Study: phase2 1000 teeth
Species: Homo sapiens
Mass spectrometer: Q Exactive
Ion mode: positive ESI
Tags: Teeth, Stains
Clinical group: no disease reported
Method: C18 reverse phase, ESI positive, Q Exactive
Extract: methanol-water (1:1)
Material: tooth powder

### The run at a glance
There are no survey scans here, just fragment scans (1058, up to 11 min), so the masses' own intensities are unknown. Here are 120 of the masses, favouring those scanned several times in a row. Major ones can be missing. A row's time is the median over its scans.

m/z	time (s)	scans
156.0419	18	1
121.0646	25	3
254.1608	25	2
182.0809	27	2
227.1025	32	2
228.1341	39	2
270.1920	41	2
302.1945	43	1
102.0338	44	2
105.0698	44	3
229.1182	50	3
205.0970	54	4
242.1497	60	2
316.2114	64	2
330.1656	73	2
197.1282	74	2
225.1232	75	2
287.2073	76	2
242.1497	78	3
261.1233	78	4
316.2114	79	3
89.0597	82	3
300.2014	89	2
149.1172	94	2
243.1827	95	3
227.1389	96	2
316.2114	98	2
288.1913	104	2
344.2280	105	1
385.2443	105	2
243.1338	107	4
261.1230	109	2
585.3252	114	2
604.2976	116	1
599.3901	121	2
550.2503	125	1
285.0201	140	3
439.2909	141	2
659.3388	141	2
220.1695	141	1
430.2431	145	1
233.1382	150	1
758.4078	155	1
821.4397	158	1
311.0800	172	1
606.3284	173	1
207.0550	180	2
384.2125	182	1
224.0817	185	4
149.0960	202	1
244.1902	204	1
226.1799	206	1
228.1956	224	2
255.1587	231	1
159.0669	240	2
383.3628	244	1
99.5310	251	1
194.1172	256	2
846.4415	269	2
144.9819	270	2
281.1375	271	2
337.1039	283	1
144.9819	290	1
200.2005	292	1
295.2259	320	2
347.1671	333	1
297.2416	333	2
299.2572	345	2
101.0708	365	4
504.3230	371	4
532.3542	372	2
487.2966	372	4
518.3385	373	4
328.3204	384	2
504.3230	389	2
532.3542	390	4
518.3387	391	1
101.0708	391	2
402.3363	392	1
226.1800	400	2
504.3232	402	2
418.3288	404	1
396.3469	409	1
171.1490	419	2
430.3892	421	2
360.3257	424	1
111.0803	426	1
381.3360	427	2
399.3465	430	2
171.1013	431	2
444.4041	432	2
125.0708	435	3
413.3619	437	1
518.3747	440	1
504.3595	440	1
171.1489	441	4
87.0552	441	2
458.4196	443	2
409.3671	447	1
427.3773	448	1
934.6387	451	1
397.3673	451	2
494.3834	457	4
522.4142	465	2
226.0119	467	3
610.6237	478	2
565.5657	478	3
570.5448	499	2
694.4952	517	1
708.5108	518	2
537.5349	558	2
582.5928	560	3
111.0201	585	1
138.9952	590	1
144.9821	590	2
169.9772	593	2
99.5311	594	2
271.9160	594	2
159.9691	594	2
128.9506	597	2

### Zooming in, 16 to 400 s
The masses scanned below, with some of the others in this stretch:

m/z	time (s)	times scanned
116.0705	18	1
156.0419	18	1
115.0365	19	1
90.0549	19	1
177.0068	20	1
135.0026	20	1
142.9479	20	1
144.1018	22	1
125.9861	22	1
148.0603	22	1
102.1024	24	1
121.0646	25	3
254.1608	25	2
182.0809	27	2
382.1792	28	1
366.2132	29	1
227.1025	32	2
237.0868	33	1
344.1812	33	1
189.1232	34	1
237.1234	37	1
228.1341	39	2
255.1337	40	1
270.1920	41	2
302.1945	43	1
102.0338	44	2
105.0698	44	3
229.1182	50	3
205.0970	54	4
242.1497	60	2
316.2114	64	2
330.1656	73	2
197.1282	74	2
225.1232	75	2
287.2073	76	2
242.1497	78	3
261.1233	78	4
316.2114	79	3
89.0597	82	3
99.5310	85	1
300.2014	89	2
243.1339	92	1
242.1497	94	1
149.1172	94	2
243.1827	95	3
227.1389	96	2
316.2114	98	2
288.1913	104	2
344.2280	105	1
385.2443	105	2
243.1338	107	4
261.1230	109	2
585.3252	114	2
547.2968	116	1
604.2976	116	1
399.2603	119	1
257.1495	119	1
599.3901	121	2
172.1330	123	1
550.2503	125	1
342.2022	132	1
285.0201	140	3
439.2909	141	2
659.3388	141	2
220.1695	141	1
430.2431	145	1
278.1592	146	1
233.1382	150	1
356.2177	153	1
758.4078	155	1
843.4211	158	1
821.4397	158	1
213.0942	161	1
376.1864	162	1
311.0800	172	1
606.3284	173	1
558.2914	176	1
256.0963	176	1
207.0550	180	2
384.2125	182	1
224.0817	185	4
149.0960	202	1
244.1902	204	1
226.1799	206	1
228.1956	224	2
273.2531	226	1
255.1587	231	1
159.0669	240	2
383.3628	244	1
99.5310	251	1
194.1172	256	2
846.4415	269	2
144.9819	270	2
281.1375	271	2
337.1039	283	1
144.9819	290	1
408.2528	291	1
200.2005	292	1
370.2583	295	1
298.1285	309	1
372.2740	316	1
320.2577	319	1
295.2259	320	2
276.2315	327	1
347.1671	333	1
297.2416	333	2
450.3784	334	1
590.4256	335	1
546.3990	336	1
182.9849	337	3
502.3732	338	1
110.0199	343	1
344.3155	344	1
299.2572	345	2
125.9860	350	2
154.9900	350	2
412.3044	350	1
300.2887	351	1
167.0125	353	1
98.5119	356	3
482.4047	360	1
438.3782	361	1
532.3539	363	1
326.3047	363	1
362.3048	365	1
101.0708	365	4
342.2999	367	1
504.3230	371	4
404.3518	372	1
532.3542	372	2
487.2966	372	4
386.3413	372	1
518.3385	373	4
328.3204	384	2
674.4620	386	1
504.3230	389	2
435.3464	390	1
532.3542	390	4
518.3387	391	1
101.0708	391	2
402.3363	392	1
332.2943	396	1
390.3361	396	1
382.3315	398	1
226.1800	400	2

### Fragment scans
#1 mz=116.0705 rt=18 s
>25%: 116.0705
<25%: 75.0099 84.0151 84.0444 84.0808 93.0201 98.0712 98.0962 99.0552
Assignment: Ion formula C5H10NO2+; adduct and structure open. Possibly formed in the source.

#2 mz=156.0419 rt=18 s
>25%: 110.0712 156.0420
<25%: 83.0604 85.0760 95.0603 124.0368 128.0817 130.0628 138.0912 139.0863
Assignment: Ion formula probably C5H11KNO2+. Another ion of the same compound would help confirm this.

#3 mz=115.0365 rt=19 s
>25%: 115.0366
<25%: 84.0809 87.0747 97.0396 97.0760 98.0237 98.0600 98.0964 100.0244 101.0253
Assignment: No confident match or formula.

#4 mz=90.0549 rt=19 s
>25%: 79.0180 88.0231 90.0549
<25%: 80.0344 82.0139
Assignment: Ion formula probably C3H8NO2+. Some main peaks are unassigned, so the spectrum may be mixed.

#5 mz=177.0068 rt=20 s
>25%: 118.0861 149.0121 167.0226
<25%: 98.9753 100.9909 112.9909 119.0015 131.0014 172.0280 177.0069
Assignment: Reads as metal adduct ion.

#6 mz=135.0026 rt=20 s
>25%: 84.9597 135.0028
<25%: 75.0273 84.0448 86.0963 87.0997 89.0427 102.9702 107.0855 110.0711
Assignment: No annotation.

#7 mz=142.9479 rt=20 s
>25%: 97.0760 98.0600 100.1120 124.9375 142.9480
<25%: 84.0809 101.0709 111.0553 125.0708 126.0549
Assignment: Precursor loses H2O to 124.9375.

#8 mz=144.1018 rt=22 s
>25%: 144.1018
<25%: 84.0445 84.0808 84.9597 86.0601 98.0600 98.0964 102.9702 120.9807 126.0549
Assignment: Ion formula probably C7H14NO2+.

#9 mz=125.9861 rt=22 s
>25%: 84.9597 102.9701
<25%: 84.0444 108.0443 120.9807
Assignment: Probably not a sample metabolite as such: calcium adduct ion, CaC3H4NO2+.

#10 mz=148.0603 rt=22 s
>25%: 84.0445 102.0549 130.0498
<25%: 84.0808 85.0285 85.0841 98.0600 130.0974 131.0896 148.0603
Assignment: Likely glutamic acid, NC(CCC(=O)O)C(=O)O (C5H9NO4, [M+H]+). Class: Carboxylic acids and derivatives.
Fragment ions:
- 84.0445: C4H6NO+ loss of CH2O2 + H2O
- 102.0549: C4H8NO2+ loss of CH2O2
- 130.0498: C5H8NO3+ loss of H2O
- 148.0603: precursor
Possible structures for C5H9NO4 [M+H]+ (probability):
- glutamic acid, NC(CCC(=O)O)C(=O)O 0.76
- none of these 0.24

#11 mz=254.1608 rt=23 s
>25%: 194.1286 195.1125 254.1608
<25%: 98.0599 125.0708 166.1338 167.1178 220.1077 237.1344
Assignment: [M+H]+ of C11H19N5O2; a weak lead is Verpacamide A, NC(N)=NCCCC1NC(=O)C2CCCN2C1=O or something close to it.
Fragment ions:
- 167.1178: C9H15N2O+ loss of C2H5N3O
- 194.1286: C10H16N3O+ loss of CH4N2O
- 195.1125: C10H15N2O2+ loss of CH5N3
- 237.1344: C11H17N4O2+ loss of NH3
- 254.1608: precursor

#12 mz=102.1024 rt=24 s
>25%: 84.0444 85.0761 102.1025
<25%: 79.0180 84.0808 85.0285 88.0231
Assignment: C4H12N3+; most likely C4H11N3 as [M+H]+. No structure assigned.

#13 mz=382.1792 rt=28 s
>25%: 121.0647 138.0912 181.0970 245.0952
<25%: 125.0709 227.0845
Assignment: C18H28N3O4S+; most likely C18H27N3O4S as [M+H]+. No structure assigned.
Fragment ions:
- 121.0647: C8H9O+
- 138.0912: C8H12NO+
- 181.0970: C9H13N2O2+
- 245.0952: C10H17N2O3S+

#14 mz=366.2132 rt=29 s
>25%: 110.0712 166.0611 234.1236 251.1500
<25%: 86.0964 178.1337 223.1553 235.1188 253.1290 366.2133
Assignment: [M+H]+ of C17H27N5O4; a weak lead is CC(C)CC(N)C(=O)NC(Cc1cnc[nH]1)C(=O)N1CCCC1C(=O)O or something close to it.
Fragment ions:
- 86.0964: C5H12N+
- 110.0712: C5H8N3+
- 166.0611: C7H8N3O2+
- 178.1337: C10H16N3+
- 223.1553: C11H19N4O+
- 234.1236: C12H16N3O2+
- 235.1188: C11H15N4O2+
- 251.1500: C12H19N4O2+
- 253.1290: C11H17N4O3+
- 366.2133: precursor
Possible structures for C17H27N5O4 [M+H]+ (probability):
- CC(C)CC(N)C(=O)NC(Cc1cnc[nH]1)C(=O)N1CCCC1C(=O)O 0.39
- CCC(C)C(N)C(=O)NC(Cc1cnc[nH]1)C(=O)N1CCCC1C(=O)O 0.17
- none of these 0.44

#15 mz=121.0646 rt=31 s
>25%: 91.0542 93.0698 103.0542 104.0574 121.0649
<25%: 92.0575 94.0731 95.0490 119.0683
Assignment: Ion formula C8H9O+; adduct and structure open.
Fragment ions:
- 91.0542: C7H7+ loss of CH2O
- 93.0698: C7H9+ loss of CO
- 95.0490: C6H7O+ loss of C2H2
- 103.0542: C8H7+ loss of H2O
- 121.0649: precursor

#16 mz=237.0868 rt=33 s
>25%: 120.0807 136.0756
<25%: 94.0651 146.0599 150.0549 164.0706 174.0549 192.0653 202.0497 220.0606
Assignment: Likely Formylkynurenine, NC(CC(=O)c1ccccc1NC=O)C(=O)O (C11H12N2O4, [M+H]+).
Fragment ions:
- 94.0651: C6H8N+
- 120.0807: C8H10N+
- 136.0756: C8H10NO+
- 146.0599: C9H8NO+ loss of C2H5NO3
- 150.0549: C8H8NO2+ (piece *C(=O)c1ccccc1NC=O)
- 164.0706: C9H10NO2+ (piece *CC(=O)c1ccccc1NC=O)
- 174.0549: C10H8NO2+ loss of CH5NO2
- 192.0653: C10H10NO3+ loss of CH3NO
- 202.0497: C11H8NO3+ loss of H2O + NH3
- 220.0606: C11H10NO4+ loss of NH3
Possible structures for C11H12N2O4 [M+H]+ (probability):
- Formylkynurenine, NC(CC(=O)c1ccccc1NC=O)C(=O)O 0.81
- 4-(2-aminophenyl)-2-formamido-4-oxobutanoic acid, Nc1ccccc1C(=O)CC(NC=O)C(=O)O 0.05
- none of these 0.14

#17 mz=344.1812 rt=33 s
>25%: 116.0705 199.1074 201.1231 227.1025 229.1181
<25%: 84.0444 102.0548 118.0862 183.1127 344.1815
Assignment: [M+H]+ of C15H25N3O6; a weak lead is Pro-Glu-Val, CC(C)C(NC(=O)C(CCC(=O)O)NC(=O)C1CCCN1)C(=O)O or something close to it.
Fragment ions:
- 84.0444: C4H6NO+
- 102.0548: C4H8NO2+
- 116.0705: C5H10NO2+
- 118.0862: C5H12NO2+
- 183.1127: C9H15N2O2+
- 199.1074: C9H15N2O3+
- 201.1231: C9H17N2O3+
- 227.1025: C10H15N2O4+
- 229.1181: C10H17N2O4+
- 344.1815: precursor
Possible structures for C15H25N3O6 [M+H]+ (probability):
- Pro-Glu-Val, CC(C)C(NC(=O)C(CCC(=O)O)NC(=O)C1CCCN1)C(=O)O 0.43
- none of these 0.57

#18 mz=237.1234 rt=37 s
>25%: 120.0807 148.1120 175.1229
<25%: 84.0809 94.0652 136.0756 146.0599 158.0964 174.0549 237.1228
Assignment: Ion formula probably C12H17N2O3+. A better scan would help confirm this.
Fragment ions:
- 84.0809: C5H10N+
- 94.0652: C6H8N+
- 120.0807: C8H10N+
- 136.0756: C8H10NO+
- 146.0599: C9H8NO+ loss of C3H9NO2
- 148.1120: C10H14N+ loss of C2H3NO3
- 158.0964: C11H12N+ loss of CH5NO3
- 174.0549: C10H8NO2+
- 175.1229: C11H15N2+ loss of CH2O3
- 237.1228: precursor

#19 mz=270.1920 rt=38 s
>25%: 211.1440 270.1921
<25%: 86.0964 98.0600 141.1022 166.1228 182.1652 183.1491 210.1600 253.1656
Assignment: [M+H]+ of C12H23N5O2; a weak lead is cyclo(L-Leu-Arg), CC(C)CC1NC(=O)C(CCCNC(=N)N)NC1=O or something close to it.
Fragment ions:
- 98.0600: C5H8NO+
- 182.1652: C10H20N3+ loss of C2H4N2O2
- 183.1491: C10H19N2O+ loss of C2H5N3O
- 211.1440: C11H19N2O2+ loss of CH5N3
- 253.1656: C12H21N4O2+ loss of NH3
- 270.1921: precursor
Possible structures for C12H23N5O2 [M+H]+ (probability):
- cyclo(L-Leu-Arg), CC(C)CC1NC(=O)C(CCCNC(=N)N)NC1=O 0.42
- CCC(C)C1NC(=O)C(CCCNC(=N)N)NC1=O (in silico) 0.08
- none of these 0.50

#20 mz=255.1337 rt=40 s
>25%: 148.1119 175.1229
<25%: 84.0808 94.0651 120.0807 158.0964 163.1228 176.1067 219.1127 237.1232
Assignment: Likely pyrraline, NC(CCCCn1c(C=O)ccc1CO)C(=O)O (C12H18N2O4, [M+H]+).
Fragment ions:
- 84.0808: C5H10N+
- 94.0651: C6H8N+
- 120.0807: C8H10N+
- 148.1119: C10H14N+
- 158.0964: C11H12N+
- 163.1228: C10H15N2+ loss of C2H4O4
- 175.1229: C11H15N2+ loss of CH4O4
- 176.1067: C11H14NO+ loss of CH5NO3
- 219.1127: C12H15N2O2+ loss of 2 H2O
- 237.1232: C12H17N2O3+ loss of H2O
Possible structures for C12H18N2O4 [M+H]+ (probability):
- pyrraline, NC(CCCCn1c(C=O)ccc1CO)C(=O)O 0.70
- NC(CCCCc1cc(CO)[nH]c1C=O)C(=O)O 0.04
- none of these 0.26

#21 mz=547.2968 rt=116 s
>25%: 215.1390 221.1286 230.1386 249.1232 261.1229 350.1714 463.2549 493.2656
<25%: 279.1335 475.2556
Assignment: C24H43N4O10+; most likely C24H42N4O10 as [M+H]+. No structure assigned.
Fragment ions:
- 215.1390: C10H19N2O3+
- 221.1286: C12H17N2O2+
- 230.1386: C11H20NO4+
- 249.1232: C13H17N2O3+
- 261.1229: C14H17N2O3+
- 279.1335: C14H19N2O4+
- 350.1714: C19H26O6+•
- 475.2556: C24H35N4O6+
- 493.2656: C24H37N4O7+ loss of 3 H2O

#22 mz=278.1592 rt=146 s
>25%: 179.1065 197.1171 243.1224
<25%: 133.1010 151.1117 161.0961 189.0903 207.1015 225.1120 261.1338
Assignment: A weak lead: FA 12:2;O4, C12H20O6, [M+NH4]+.
Fragment ions:
- 133.1010: C10H13+
- 151.1117: C10H15O+
- 161.0961: C11H13O+
- 179.1065: C11H15O2+
- 189.0903: C12H13O2+
- 197.1171: C11H17O3+
- 207.1015: C12H15O3+
- 225.1120: C12H17O4+ loss of 2 H2O + NH3
- 243.1224: C12H19O5+ loss of H2O + NH3
- 261.1338: C12H21O6+ loss of NH3

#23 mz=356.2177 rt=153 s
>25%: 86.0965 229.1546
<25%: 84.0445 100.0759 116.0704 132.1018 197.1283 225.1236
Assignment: Level 3: related to the [M+H]+ ion of diprotin A, CCC(C)C(N)C(=O)N1CCCC1C(=O)NC(C(=O)O)C(C)CC, with +O -H2 (+13.9793 Da). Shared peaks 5, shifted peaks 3. Formula C17H29N3O5, [M+H]+. Suggests CH2 oxidized to a carbonyl. The scaffold is a hypothesis.
Fragment ions:
- 84.0445: C4H6NO+
- 86.0965: C5H12N+
- 100.0759: C5H10NO+
- 116.0704: C5H10NO2+
- 132.1018: C6H14NO2+
- 197.1283: C10H17N2O2+
- 225.1236: C11H17N2O3+
- 229.1546: C11H21N2O3+

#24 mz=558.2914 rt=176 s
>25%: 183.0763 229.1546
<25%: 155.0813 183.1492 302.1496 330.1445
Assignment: C28H40N5O7+; most likely C28H39N5O7 as [M+H]+. No structure assigned.
Fragment ions:
- 155.0813: C7H11N2O2+
- 183.0763: C8H11N2O3+
- 183.1492: C10H19N2O+
- 229.1546: C11H21N2O3+
- 302.1496: C16H20N3O3+
- 330.1445: C17H20N3O4+
Possible structures for C28H39N5O7 [M+H]+ (probability):
- CCC(C)C(NC(=O)C1CCCN1C(=O)C(Cc1ccccc1)NC(=O)C(C)NC(=O)C1CCC(=O)N1)C(=O)O (in silico) 0.10
- CC(C)CC(NC(=O)C1CCCN1C(=O)C(Cc1ccccc1)NC(=O)C(C)NC(=O)C1CCC(=O)N1)C(=O)O (in silico) 0.06
- none of these 0.84

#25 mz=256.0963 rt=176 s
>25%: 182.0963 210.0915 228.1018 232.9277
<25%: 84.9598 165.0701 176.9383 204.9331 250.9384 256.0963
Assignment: Ion formula probably C15H14NO3+.
Fragment ions:
- 165.0701: C13H9+ loss of C2H5NO3
- 182.0963: C13H12N+ loss of C2H2O3
- 210.0915: C14H12NO+ loss of CH2O2
- 228.1018: C14H14NO2+ loss of CO
- 256.0963: precursor

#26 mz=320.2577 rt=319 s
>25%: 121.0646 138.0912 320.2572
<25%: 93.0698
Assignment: Level 2: C20H33NO2 | [M+H]+ | CCCCCCCCCCCC(=O)NCCc1ccc(O)cc1 The spectrum does not place double bonds or branches.
Fragment ions:
- 93.0698: C7H9+
- 121.0646: C8H9O+
- 138.0912: C8H12NO+
- 320.2572: precursor

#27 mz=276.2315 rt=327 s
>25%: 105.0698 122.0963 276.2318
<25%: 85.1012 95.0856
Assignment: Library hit: phenylethylamide 275; C18H29NO; [M+H]+; CCCCCCCCCC(=O)NCCc1ccccc1.
Fragment ions:
- 85.1012: C6H13+
- 95.0856: C7H11+
- 105.0698: C8H9+
- 122.0963: C8H12N+ (piece *NCCc1ccccc1)
- 276.2318: precursor

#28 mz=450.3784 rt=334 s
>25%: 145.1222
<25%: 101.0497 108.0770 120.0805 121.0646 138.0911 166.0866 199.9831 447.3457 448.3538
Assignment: Ion formula probably C24H52NO6+.
Fragment ions:
- 121.0646: C8H9O+
- 145.1222: C8H17O2+

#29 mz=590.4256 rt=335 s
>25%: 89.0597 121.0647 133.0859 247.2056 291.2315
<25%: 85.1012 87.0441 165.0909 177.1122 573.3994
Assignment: [M+NH4]+ of C31H56O9; a weak lead is CCCCCCCCCc1ccc(OCCOCCOCCOCCOCCOCCOCCOCCO)cc1 or something close to it.
Fragment ions:
- 85.1012: C6H13+
- 87.0441: C4H7O2+
- 121.0647: C8H9O+
- 165.0909: C10H13O2+
- 247.2056: C17H27O+
- 291.2315: C19H31O2+
- 573.3994: C31H57O9+ loss of NH3
Possible structures for C31H56O9 [M+NH4]+ (probability):
- CCCCCCCCCc1ccc(OCCOCCOCCOCCOCCOCCOCCOCCO)cc1 0.30
- CCCCCCC(C)(C)c1ccc(OCCOCCOCCOCCOCCOCCOCCOCCO)cc1 0.20
- none of these 0.50

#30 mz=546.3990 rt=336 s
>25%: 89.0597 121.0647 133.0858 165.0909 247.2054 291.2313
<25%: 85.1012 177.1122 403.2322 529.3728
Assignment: [M+NH4]+ of C29H52O8; a weak lead is CCCCCCCCCc1ccc(OCCOCCOCCOCCOCCOCCOCCO)cc1 or something close to it.
Fragment ions:
- 85.1012: C6H13+
- 121.0647: C8H9O+
- 165.0909: C10H13O2+
- 247.2054: C17H27O+
- 291.2313: C19H31O2+
- 403.2322: C20H35O8+
- 529.3728: C29H53O8+ loss of NH3
Possible structures for C29H52O8 [M+NH4]+ (probability):
- CCCCCCCCCc1ccc(OCCOCCOCCOCCOCCOCCOCCO)cc1 0.22
- CCCCCCC(C)(C)c1ccc(OCCOCCOCCOCCOCCOCCOCCO)cc1 0.18
- none of these 0.60

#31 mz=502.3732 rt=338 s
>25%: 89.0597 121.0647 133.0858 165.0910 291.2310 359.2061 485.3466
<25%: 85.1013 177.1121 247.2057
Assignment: C27H52NO7+; most likely C27H48O7 as [M+NH4]+. No structure assigned.
Fragment ions:
- 85.1013: C6H13+
- 121.0647: C8H9O+
- 165.0910: C10H13O2+
- 247.2057: C17H27O+
- 359.2061: C18H31O7+
- 485.3466: C27H49O7+ loss of NH3
Possible structures for C27H48O7 [M+NH4]+ (probability):
- CCCCCCC(C)(C)c1ccc(OCCOCCOCCOCCOCCOCCO)cc1 0.21
- CCCCCCCCCc1ccc(OCCOCCOCCOCCOCCOCCO)cc1 0.14
- none of these 0.65

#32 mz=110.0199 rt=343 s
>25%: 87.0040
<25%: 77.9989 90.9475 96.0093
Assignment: Reads as inorganic or metal-containing ion. A better scan would help confirm this.

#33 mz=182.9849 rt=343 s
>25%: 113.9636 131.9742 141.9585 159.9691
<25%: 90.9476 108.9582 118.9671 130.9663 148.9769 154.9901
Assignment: Reads as inorganic or metal-containing ion.

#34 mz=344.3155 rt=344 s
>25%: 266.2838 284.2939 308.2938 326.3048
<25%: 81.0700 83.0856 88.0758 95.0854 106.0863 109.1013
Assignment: Likely the lipid Cer 20:0;O2 (C20H41NO3, [M+H]+).
Fragment ions:
- 81.0700: C6H9+
- 83.0856: C6H11+
- 88.0758: C4H10NO+
- 95.0854: C7H11+
- 106.0863: C4H12NO2+
- 109.1013: C8H13+
- 266.2838: C18H36N+ loss of C2H6O3
- 284.2939: C18H38NO+ loss of C2H4O2
- 308.2938: C20H38NO+ loss of 2 H2O
- 326.3048: C20H40NO2+ loss of H2O

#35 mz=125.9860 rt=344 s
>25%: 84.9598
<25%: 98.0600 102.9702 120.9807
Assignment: Probably not a sample metabolite as such: calcium adduct ion, CaC3H4NO2+.

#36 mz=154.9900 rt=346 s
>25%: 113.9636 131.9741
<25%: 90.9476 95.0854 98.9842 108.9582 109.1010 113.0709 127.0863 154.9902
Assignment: Reads as inorganic or metal-containing ion.

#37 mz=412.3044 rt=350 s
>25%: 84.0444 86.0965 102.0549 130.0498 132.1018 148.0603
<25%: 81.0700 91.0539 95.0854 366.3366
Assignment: A weak lead: FA 18:1 amide of glutamic acid, C23H41NO5, [M+H]+.
Fragment ions:
- 81.0700: C6H9+
- 84.0444: C4H6NO+
- 86.0965: C5H12N+
- 91.0539: C7H7+
- 95.0854: C7H11+
- 102.0549: C4H8NO2+
- 130.0498: C5H8NO3+
- 132.1018: C6H14NO2+
- 148.0603: C5H10NO4+

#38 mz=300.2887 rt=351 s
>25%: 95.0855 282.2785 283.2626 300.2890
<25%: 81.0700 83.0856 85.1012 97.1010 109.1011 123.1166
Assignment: Likely Palmitoylethanolamide, CCCCCCCCCCCCCCCC(=O)NCCO or a close isomer (C18H37NO2, [M+H]+). Class: Organonitrogen compounds.
Fragment ions:
- 81.0700: C6H9+
- 83.0856: C6H11+
- 85.1012: C6H13+
- 95.0855: C7H11+
- 97.1010: C7H13+
- 109.1011: C8H13+
- 123.1166: C9H15+
- 282.2785: C18H36NO+ loss of H2O
- 283.2626: C18H35O2+ loss of NH3
- 300.2890: precursor

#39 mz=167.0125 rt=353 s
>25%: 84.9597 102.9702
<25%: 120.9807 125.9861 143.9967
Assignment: Reads as inorganic or metal-containing ion.

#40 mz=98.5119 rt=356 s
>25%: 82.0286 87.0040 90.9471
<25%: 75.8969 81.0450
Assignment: No confident match or formula.

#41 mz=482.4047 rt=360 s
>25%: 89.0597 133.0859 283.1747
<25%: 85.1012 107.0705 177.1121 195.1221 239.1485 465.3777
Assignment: C25H56NO7+; most likely C25H52O7 as [M+NH4]+. No structure assigned. Class: Organooxygen compounds.
Fragment ions:
- 195.1221: C8H19O5+
- 283.1747: C12H27O7+
Possible structures for C25H52O7 [M+NH4]+ (probability):
- CCCCCCCCCCCCCOCCOCCOCCOCCOCCOCCO 0.27
- CCCCCCCCCCCC(C)OCCOCCOCCOCCOCCOCCO (in silico) 0.08
- none of these 0.65

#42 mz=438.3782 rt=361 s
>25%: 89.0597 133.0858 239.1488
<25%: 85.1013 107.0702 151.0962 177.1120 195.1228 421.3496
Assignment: C23H52NO6+; most likely C23H48O6 as [M+NH4]+. No structure assigned.
Fragment ions:
- 151.0962: C6H15O4+
- 195.1228: C8H19O5+
- 239.1488: C10H23O6+
Possible structures for C23H48O6 [M+NH4]+ (probability):
- 2-[2-[2-[2-(2-tridecoxyethoxy)ethoxy]ethoxy]ethoxy]ethanol, CCCCCCCCCCCCCOCCOCCOCCOCCOCCO 0.20
- CCCCCCCCCCCC(C)OCCOCCOCCOCCOCCO (in silico) 0.11
- none of these 0.69

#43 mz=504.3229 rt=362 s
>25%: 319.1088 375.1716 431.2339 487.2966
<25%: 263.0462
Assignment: Tentatively CC(C)(C)c1cc2c(c(C(C)(C)C)c1)OP(=O)(O)Oc1c(cc(C(C)(C)C)cc1C(C)(C)C)C2 (C29H43O4P, [M+NH4]+).
Fragment ions:
- 263.0462: C13H12O4P+
- 319.1088: C17H20O4P+
- 375.1716: C21H28O4P+
- 431.2339: C25H36O4P+ loss of C4H11N
- 487.2966: C29H44O4P+ loss of NH3
Possible structures for C29H43O4P [M+NH4]+ (probability):
- CC(C)(C)c1cc2c(c(C(C)(C)C)c1)OP(=O)(O)Oc1c(cc(C(C)(C)C)cc1C(C)(C)C)C2 0.63
- none of these 0.37

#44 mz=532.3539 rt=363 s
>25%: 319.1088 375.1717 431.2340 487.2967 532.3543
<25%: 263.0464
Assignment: Precursor loses C2H7N to 487.2967. Formula candidates: C31H51NO4P+, score 0.39.

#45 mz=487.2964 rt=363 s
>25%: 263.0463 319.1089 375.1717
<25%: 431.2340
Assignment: Appears at about the same time as scan 43, and together they fit one molecule, C29H43O4P, as [M+NH4]+ there and [M+H]+ here. Tentatively CC(C)(C)c1cc2c(c(C(C)(C)C)c1)OP(=O)(O)Oc1c(cc(C(C)(C)C)cc1C(C)(C)C)C2 (C29H43O4P, [M+H]+).
Fragment ions:
- 263.0463: C13H12O4P+
- 319.1089: C17H20O4P+
- 375.1717: C21H28O4P+
- 431.2340: C25H36O4P+ loss of C4H8
Possible structures for C29H43O4P [M+H]+ (probability):
- CC(C)(C)c1cc2c(c(C(C)(C)C)c1)OP(=O)(O)Oc1c(cc(C(C)(C)C)cc1C(C)(C)C)C2 0.54
- CC(C)(C)c1ccc2c(C(C)(C)C)c1Cc1c(C(C)(C)C)ccc(c1C(C)(C)C)OP(=O)(O)O2 0.04
- COP1(=O)Oc2c(cc(C(C)(C)C)cc2C(C)(C)C)-c2cc(C(C)(C)C)cc(C(C)(C)C)c2O1 0.04
- CC(C)(C)c1cc2c(c(C(C)(C)C)c1)Cc1c(cc(C(C)(C)C)cc1C(C)(C)C)OP(=O)(O)O2 0.04
- none of these 0.34

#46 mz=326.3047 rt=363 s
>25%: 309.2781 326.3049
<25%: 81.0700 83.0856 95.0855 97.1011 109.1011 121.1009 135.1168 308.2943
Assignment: A weak lead: NAE 18:1, C20H39NO2, [M+H]+.
Fragment ions:
- 81.0700: C6H9+
- 83.0856: C6H11+
- 95.0855: C7H11+
- 97.1011: C7H13+
- 109.1011: C8H13+
- 121.1009: C9H13+
- 135.1168: C10H15+
- 308.2943: C20H38NO+ loss of H2O
- 309.2781: C20H37O2+ loss of NH3
- 326.3049: precursor

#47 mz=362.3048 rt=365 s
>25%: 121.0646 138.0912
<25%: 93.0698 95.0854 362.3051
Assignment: Ion formula C23H40NO2+; adduct and structure open. Class: Phenols.
Fragment ions:
- 121.0646: C8H9O+
- 138.0912: C8H12NO+
- 362.3051: precursor

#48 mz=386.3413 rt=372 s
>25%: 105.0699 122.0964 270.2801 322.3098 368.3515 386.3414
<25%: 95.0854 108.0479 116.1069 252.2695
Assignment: C26H44NO+; most likely C26H43NO as [M+H]+. No structure assigned.
Fragment ions:
- 95.0854: C7H11+
- 105.0699: C8H9+
- 116.1069: C6H14NO+
- 122.0964: C8H12N+
- 252.2695: C17H34N+
- 270.2801: C17H36NO+
- 322.3098: C21H40NO+ loss of C5H4
- 386.3414: precursor

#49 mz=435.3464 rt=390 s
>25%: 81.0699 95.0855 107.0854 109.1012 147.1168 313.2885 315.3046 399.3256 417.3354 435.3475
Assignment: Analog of 15-ketocholestane (CC(C)CCCC(C)C1CC(=O)C2C3CCC4CC(O)CCC4(C)C3CCC12C); mass difference +31.9898, +O2. 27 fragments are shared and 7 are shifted. Formula C27H46O4, [M+H]+. Treat the relationship as a lead only.
Fragment ions:
- 81.0699: C6H9+
- 95.0855: C7H11+
- 107.0854: C8H11+
- 109.1012: C8H13+
- 147.1168: C11H15+
- 313.2885: C23H37+
- 399.3256: C27H43O2+ loss of 2 H2O
- 417.3354: C27H45O3+ loss of H2O
- 435.3475: precursor

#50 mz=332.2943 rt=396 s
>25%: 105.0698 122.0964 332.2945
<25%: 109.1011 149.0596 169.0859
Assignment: C22H38NO+; most likely C22H37NO as [M+H]+. No structure assigned.
Fragment ions:
- 105.0698: C8H9+
- 122.0964: C8H12N+
- 332.2945: precursor

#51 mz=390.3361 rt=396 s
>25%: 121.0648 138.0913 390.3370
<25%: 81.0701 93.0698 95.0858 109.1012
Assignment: C25H44NO2+; most likely C25H43NO2 as [M+H]+. No structure assigned. Class: Phenols.
Fragment ions:
- 121.0648: C8H9O+
- 138.0913: C8H12NO+
- 390.3370: precursor

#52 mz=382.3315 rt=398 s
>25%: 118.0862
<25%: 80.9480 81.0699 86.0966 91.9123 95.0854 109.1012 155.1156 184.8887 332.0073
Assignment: C23H44NO3+; most likely C23H43NO3 as [M+H]+. No structure assigned. Class: Carboxylic acids and derivatives.
Fragment ions:
- 81.0699: C6H9+
- 86.0966: C5H12N+
- 95.0854: C7H11+
- 109.1012: C8H13+
- 118.0862: C5H12NO2+

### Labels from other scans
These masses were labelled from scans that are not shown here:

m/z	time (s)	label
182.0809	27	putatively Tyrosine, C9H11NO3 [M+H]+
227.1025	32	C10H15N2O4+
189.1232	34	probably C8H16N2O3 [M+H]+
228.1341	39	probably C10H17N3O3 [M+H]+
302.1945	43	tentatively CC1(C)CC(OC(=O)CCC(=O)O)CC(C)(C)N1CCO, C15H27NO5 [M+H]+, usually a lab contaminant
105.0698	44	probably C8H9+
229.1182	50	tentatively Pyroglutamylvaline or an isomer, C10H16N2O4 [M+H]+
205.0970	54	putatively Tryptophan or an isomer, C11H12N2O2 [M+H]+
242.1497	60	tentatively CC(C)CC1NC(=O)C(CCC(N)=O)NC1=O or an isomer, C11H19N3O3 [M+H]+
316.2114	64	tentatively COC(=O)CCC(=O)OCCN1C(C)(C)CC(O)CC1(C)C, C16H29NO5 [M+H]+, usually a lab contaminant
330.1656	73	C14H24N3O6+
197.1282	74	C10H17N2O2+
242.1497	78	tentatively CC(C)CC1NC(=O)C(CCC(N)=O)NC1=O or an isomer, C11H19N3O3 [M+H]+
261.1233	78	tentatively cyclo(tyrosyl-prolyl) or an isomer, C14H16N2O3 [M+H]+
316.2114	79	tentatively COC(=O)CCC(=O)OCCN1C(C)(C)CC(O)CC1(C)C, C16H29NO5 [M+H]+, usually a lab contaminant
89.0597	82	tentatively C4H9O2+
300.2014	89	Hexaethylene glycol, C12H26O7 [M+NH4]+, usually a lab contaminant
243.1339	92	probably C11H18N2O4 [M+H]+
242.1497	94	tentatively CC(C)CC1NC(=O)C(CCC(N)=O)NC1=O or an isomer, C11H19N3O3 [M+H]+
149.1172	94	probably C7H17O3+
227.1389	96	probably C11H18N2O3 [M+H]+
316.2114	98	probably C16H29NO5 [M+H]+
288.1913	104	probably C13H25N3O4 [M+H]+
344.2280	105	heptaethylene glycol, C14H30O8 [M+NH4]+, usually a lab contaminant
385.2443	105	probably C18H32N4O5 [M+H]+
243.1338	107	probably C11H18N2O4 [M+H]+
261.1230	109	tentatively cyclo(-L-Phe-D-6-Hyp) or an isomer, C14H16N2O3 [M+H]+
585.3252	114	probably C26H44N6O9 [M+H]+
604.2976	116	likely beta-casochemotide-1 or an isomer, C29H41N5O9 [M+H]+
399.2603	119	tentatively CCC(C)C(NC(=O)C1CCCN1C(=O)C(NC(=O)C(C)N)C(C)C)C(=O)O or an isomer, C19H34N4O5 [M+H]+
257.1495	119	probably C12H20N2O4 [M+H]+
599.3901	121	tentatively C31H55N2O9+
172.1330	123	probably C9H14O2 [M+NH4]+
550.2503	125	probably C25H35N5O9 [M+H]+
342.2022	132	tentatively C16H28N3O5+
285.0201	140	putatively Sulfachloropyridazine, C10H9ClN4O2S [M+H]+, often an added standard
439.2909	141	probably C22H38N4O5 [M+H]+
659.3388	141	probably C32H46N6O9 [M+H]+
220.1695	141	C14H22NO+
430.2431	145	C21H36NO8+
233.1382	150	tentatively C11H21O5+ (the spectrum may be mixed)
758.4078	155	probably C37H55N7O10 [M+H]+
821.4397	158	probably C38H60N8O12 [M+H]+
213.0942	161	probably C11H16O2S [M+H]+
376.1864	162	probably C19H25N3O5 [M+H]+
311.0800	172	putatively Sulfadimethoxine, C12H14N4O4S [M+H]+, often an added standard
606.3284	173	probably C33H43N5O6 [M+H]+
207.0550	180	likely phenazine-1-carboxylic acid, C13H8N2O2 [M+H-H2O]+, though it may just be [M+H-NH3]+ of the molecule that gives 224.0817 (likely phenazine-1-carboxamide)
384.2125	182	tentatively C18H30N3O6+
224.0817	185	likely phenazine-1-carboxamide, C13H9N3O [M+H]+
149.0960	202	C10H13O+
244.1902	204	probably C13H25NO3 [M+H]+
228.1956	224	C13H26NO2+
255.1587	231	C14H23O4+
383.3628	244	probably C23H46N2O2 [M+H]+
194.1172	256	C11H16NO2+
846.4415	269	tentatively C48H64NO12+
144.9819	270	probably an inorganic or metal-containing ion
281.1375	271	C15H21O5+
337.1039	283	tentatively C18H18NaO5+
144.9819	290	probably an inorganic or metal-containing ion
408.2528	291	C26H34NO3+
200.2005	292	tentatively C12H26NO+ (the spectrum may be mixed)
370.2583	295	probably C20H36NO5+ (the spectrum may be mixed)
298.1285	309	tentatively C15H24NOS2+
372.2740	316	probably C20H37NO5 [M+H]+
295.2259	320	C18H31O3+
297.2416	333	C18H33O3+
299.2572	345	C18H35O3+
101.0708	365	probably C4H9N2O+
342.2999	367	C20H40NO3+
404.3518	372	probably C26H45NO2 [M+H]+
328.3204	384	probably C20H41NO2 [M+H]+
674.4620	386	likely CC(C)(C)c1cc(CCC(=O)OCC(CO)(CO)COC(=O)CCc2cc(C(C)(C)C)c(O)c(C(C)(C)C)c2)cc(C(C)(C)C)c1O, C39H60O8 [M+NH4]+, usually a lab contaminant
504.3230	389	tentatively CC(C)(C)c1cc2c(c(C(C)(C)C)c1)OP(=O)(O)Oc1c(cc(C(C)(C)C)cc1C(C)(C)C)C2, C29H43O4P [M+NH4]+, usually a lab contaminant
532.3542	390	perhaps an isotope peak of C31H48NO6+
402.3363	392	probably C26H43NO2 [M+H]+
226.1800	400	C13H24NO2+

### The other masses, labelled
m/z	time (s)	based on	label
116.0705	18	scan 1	probably C5H10NO2+
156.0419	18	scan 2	tentatively C5H11KNO2+
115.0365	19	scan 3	unassigned
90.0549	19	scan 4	tentatively C3H8NO2+ (the spectrum may be mixed)
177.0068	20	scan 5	probably a metal adduct ion
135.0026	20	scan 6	unassigned
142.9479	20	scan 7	unassigned
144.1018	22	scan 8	tentatively C7H14NO2+
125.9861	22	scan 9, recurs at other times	probably a calcium adduct ion (perhaps background, or a peak's tail)
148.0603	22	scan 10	likely glutamic acid, C5H9NO4 [M+H]+
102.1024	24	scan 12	probably C4H11N3 [M+H]+
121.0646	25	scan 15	C8H9O+
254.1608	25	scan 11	tentatively Verpacamide A or an isomer, C11H19N5O2 [M+H]+
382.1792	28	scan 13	probably C18H27N3O4S [M+H]+
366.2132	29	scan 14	tentatively CC(C)CC(N)C(=O)NC(Cc1cnc[nH]1)C(=O)N1CCCC1C(=O)O or an isomer, C17H27N5O4 [M+H]+
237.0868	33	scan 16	likely Formylkynurenine, C11H12N2O4 [M+H]+
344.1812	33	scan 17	tentatively Pro-Glu-Val or an isomer, C15H25N3O6 [M+H]+
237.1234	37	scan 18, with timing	probably [M+H-H2O]+ of the molecule that gives 255.1337 (likely pyrraline)
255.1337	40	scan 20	likely pyrraline, C12H18N2O4 [M+H]+
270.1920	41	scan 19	tentatively cyclo(L-Leu-Arg) or an isomer, C12H23N5O2 [M+H]+
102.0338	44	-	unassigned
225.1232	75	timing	probably [M+H-NH3]+ of the molecule that gives 242.1497 (tentatively CC(C)CC1NC(=O)C(CCC(N)=O)NC1=O or an isomer)
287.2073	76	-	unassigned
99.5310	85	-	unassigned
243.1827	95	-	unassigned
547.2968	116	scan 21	probably C24H42N4O10 [M+H]+
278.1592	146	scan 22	tentatively FA 12:2;O4, C12H20O6 [M+NH4]+
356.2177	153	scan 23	probably C17H29N3O5 [M+H]+
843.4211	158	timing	probably [M+Na]+ of the molecule that gives 821.4397 (C38H60N8O12)
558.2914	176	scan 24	probably C28H39N5O7 [M+H]+
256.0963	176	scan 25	tentatively C15H14NO3+
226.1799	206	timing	probably [M+H-H2O]+ of the molecule that gives 244.1902 (C13H25NO3)
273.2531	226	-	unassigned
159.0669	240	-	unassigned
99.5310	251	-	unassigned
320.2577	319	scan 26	putatively CCCCCCCCCCCC(=O)NCCc1ccc(O)cc1 or an isomer, C20H33NO2 [M+H]+
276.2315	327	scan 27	putatively phenylethylamide 275, C18H29NO [M+H]+
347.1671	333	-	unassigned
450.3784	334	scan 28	tentatively C24H52NO6+
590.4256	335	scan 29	tentatively CCCCCCCCCc1ccc(OCCOCCOCCOCCOCCOCCOCCOCCO)cc1 or an isomer, C31H56O9 [M+NH4]+, usually a lab contaminant
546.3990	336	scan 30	tentatively CCCCCCCCCc1ccc(OCCOCCOCCOCCOCCOCCOCCO)cc1 or an isomer, C29H52O8 [M+NH4]+, usually a lab contaminant
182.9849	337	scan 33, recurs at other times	probably an inorganic or metal-containing ion (perhaps background, or a peak's tail)
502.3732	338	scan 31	probably C27H48O7 [M+NH4]+
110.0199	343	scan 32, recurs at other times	probably an inorganic or metal-containing ion (perhaps background, or a peak's tail)
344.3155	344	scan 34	likely Cer 20:0;O2, C20H41NO3 [M+H]+
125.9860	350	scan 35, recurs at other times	probably a calcium adduct ion (perhaps background, or a peak's tail)
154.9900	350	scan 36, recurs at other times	probably an inorganic or metal-containing ion (perhaps background, or a peak's tail)
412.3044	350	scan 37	tentatively FA 18:1 amide of glutamic acid, C23H41NO5 [M+H]+
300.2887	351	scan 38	likely Palmitoylethanolamide or an isomer, C18H37NO2 [M+H]+
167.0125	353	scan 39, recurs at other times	probably an inorganic or metal-containing ion (perhaps background, or a peak's tail)
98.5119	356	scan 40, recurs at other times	unassigned (perhaps background, or a peak's tail)
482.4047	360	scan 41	probably C25H52O7 [M+NH4]+
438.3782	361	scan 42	probably C23H48O6 [M+NH4]+
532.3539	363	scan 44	unassigned
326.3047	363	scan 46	tentatively NAE 18:1, C20H39NO2 [M+H]+
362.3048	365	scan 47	C23H40NO2+
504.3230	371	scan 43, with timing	probably [M+NH4]+ of the molecule that gives 487.2966 (C29H43O4P), usually a lab contaminant
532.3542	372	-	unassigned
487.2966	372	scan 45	tentatively CC(C)(C)c1cc2c(c(C(C)(C)C)c1)OP(=O)(O)Oc1c(cc(C(C)(C)C)cc1C(C)(C)C)C2, C29H43O4P [M+H]+, usually a lab contaminant
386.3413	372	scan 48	probably C26H43NO [M+H]+
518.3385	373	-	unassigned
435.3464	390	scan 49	probably C27H46O4 [M+H]+
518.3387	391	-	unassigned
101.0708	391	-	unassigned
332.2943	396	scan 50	probably C22H37NO [M+H]+
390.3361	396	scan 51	probably C25H43NO2 [M+H]+
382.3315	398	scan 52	probably C23H43NO3 [M+H]+

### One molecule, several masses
- At 40 s, 2 masses probably come from one molecule, likely pyrraline (C12H18N2O4): 255.1337 [M+H]+ and 237.1234 [M+H-H2O]+.
- At 78 s, 2 masses probably come from one molecule, tentatively CC(C)CC1NC(=O)C(CCC(N)=O)NC1=O or an isomer (C11H19N3O3): 242.1497 [M+H]+ and 225.1232 [M+H-NH3]+.
- At 158 s, 2 masses probably come from one molecule, C38H60N8O12: 821.4397 [M+H]+ and 843.4211 [M+Na]+.
- At 204 s, 2 masses probably come from one molecule, C13H25NO3: 244.1902 [M+H]+ and 226.1799 [M+H-H2O]+.
- At 372 s, 2 masses probably come from one molecule, tentatively CC(C)(C)c1cc2c(c(C(C)(C)C)c1)OP(=O)(O)Oc1c(cc(C(C)(C)C)cc1C(C)(C)C)C2 (C29H43O4P), usually a lab contaminant: 487.2966 [M+H]+ and 504.3230 [M+NH4]+.